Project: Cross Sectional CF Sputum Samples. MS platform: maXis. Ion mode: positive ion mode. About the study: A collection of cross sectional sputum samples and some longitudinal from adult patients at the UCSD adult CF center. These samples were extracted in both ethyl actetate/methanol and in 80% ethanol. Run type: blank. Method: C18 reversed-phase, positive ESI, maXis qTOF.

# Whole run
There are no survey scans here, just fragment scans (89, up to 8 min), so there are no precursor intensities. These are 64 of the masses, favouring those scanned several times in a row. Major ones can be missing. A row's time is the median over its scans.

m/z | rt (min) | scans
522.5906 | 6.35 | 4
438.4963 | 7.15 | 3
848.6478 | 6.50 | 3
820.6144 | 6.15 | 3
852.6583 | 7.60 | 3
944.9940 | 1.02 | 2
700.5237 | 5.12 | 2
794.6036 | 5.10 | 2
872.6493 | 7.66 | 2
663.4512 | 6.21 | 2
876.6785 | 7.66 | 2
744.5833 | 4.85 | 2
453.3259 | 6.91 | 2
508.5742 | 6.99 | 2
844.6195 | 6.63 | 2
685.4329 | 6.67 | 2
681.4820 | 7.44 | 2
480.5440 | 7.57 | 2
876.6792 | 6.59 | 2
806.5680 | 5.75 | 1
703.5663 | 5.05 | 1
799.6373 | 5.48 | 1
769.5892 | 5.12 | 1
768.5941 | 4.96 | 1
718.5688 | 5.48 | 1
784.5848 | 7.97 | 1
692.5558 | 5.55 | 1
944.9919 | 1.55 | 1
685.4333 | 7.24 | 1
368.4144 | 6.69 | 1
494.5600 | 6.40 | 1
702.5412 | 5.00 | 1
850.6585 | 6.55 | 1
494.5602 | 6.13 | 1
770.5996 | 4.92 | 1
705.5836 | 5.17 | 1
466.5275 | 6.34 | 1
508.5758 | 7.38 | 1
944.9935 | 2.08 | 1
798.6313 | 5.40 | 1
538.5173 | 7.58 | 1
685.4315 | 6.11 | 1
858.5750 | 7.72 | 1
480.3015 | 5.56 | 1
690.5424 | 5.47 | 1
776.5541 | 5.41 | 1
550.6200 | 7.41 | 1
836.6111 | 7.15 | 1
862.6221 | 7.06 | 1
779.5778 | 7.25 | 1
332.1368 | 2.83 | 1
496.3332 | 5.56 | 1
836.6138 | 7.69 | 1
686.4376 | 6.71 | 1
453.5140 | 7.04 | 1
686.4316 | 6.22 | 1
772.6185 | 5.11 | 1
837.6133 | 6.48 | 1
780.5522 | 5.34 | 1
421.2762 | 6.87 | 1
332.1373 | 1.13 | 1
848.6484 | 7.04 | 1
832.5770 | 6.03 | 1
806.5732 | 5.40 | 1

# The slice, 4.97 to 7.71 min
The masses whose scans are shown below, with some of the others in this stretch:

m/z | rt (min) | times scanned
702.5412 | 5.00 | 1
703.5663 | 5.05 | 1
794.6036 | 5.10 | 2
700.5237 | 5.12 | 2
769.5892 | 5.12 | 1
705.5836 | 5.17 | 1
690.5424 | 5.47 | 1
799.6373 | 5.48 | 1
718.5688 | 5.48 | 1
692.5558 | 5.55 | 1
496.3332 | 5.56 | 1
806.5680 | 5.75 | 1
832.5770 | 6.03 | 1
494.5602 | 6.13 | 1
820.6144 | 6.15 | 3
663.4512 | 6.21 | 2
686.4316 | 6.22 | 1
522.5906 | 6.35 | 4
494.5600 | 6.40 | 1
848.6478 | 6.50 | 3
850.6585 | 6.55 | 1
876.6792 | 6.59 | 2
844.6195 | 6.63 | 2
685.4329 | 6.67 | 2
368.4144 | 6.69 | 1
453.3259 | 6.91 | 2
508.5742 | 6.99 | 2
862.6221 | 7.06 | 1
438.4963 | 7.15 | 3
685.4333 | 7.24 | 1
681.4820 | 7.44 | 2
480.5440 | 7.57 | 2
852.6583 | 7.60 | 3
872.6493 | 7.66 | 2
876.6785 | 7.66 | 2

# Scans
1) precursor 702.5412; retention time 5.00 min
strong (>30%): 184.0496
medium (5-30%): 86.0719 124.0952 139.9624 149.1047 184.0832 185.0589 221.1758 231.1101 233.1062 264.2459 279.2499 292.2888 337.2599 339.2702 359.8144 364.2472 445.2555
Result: Best ion formula, uncertain: C39H77NO7P+. This scan alone may not settle the call. Confidence 0.67.
Fragment ions:
445.2555 C22H40NO6P+•
364.2472 C21H34NO4+
339.2702 C24H35O+
221.1758 C11H25O4+
185.0589 C12H9O2+

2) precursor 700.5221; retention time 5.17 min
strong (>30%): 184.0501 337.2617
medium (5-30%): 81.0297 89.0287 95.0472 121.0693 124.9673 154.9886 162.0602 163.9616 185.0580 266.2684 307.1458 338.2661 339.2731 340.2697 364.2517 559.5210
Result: No confident match or formula.

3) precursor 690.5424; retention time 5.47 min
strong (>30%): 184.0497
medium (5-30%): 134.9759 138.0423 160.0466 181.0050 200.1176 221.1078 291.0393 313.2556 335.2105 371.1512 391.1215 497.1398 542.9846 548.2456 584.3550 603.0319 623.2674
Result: A weak lead: PC O-30:1, C38H76NO7P, [M+H]+.

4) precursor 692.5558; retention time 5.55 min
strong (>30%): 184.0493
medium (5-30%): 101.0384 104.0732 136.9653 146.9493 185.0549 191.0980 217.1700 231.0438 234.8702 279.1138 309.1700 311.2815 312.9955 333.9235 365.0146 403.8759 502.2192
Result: Low-mass fragments fit 101.0384 C8H5+.

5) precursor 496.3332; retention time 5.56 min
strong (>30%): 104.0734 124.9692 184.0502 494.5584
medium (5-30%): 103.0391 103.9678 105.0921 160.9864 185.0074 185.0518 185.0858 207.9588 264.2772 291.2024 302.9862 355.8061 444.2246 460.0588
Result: Low-mass fragments fit 105.0921 C5H13O2+, 103.0391 C4H7O3+.

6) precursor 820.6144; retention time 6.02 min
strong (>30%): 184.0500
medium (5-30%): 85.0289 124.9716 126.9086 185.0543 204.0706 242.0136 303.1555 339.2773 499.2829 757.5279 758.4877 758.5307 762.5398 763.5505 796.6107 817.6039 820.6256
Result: Low-mass fragments fit 85.0289 C4H5O2+.

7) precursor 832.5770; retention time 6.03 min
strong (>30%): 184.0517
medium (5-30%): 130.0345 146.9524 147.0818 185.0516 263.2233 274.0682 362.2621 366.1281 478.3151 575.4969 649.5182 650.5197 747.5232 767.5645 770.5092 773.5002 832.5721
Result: Losses from the precursor: C3H9N to 773.5002.

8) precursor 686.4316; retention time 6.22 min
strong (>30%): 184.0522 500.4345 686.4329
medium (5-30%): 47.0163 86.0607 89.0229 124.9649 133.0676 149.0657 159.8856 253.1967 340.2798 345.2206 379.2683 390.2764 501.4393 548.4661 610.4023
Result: Low-mass fragments fit 89.0229 C3H5O3+, 86.0607 C4H8NO+.

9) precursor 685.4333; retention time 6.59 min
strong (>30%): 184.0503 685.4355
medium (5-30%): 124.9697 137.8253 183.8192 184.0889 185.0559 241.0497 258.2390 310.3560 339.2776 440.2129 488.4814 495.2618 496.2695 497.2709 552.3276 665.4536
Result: Ion formula C42H63NaO4P+; adduct and structure open. Another ion of the same compound would help confirm this.

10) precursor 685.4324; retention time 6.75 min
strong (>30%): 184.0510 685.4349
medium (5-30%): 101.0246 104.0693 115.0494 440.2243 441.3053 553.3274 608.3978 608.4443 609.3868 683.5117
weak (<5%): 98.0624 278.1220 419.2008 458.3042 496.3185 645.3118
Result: Best ion formula, uncertain: C42H63NaO4P+. Another ion of the same compound would help confirm this.

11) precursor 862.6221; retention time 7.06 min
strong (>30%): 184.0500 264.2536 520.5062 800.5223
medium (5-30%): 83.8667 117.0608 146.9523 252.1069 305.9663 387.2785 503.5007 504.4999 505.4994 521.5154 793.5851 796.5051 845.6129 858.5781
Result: Ion formula C46H88NO13+; adduct and structure open. This scan alone may not settle the call.

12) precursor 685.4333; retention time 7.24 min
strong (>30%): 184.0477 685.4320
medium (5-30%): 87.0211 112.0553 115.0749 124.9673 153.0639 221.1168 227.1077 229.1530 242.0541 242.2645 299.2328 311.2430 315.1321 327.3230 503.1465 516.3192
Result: Ion formula C42H63NaO4P+; adduct and structure open. Another ion of the same compound would help confirm this.

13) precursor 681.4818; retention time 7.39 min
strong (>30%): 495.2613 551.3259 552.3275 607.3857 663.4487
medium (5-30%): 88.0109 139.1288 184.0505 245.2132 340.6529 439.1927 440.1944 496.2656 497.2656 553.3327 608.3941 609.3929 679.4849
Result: Best ion formula, uncertain: C42H67NO4P+. What was isolated is the M+1 isotope of that ion.

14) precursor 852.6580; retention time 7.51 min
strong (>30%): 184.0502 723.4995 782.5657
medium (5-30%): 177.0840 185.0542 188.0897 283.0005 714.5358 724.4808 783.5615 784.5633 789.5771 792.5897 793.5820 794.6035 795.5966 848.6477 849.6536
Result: Losses from the precursor: C3H9N to 793.5820.

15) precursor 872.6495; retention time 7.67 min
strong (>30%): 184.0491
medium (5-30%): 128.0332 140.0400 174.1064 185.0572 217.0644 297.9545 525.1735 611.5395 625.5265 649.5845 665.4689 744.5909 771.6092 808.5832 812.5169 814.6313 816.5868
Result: Losses from the precursor: C4H8 to 816.5868.

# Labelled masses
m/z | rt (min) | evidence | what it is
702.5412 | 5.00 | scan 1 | tentatively C39H77NO7P+
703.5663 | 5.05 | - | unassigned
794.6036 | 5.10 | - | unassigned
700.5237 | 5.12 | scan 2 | unassigned
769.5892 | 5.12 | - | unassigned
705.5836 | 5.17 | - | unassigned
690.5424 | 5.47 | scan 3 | tentatively PC O-30:1, C38H76NO7P [M+H]+
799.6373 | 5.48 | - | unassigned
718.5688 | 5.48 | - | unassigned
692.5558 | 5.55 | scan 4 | unassigned
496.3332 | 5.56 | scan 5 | unassigned
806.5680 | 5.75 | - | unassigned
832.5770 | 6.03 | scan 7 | unassigned
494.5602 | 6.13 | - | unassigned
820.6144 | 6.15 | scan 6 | unassigned
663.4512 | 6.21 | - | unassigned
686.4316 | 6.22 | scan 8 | unassigned
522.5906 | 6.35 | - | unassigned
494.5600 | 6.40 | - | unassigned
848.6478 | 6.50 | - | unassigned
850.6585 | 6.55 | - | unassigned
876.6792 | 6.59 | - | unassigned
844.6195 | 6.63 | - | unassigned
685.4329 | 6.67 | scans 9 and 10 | probably C42H63NaO4P+
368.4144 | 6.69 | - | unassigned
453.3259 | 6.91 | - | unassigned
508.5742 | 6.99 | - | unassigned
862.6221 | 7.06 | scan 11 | probably C46H88NO13+
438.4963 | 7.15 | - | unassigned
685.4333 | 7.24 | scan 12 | probably C42H63NaO4P+
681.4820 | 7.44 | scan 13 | perhaps an isotope peak of C42H67NO4P+
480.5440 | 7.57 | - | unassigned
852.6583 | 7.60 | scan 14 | unassigned
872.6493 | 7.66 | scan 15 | unassigned
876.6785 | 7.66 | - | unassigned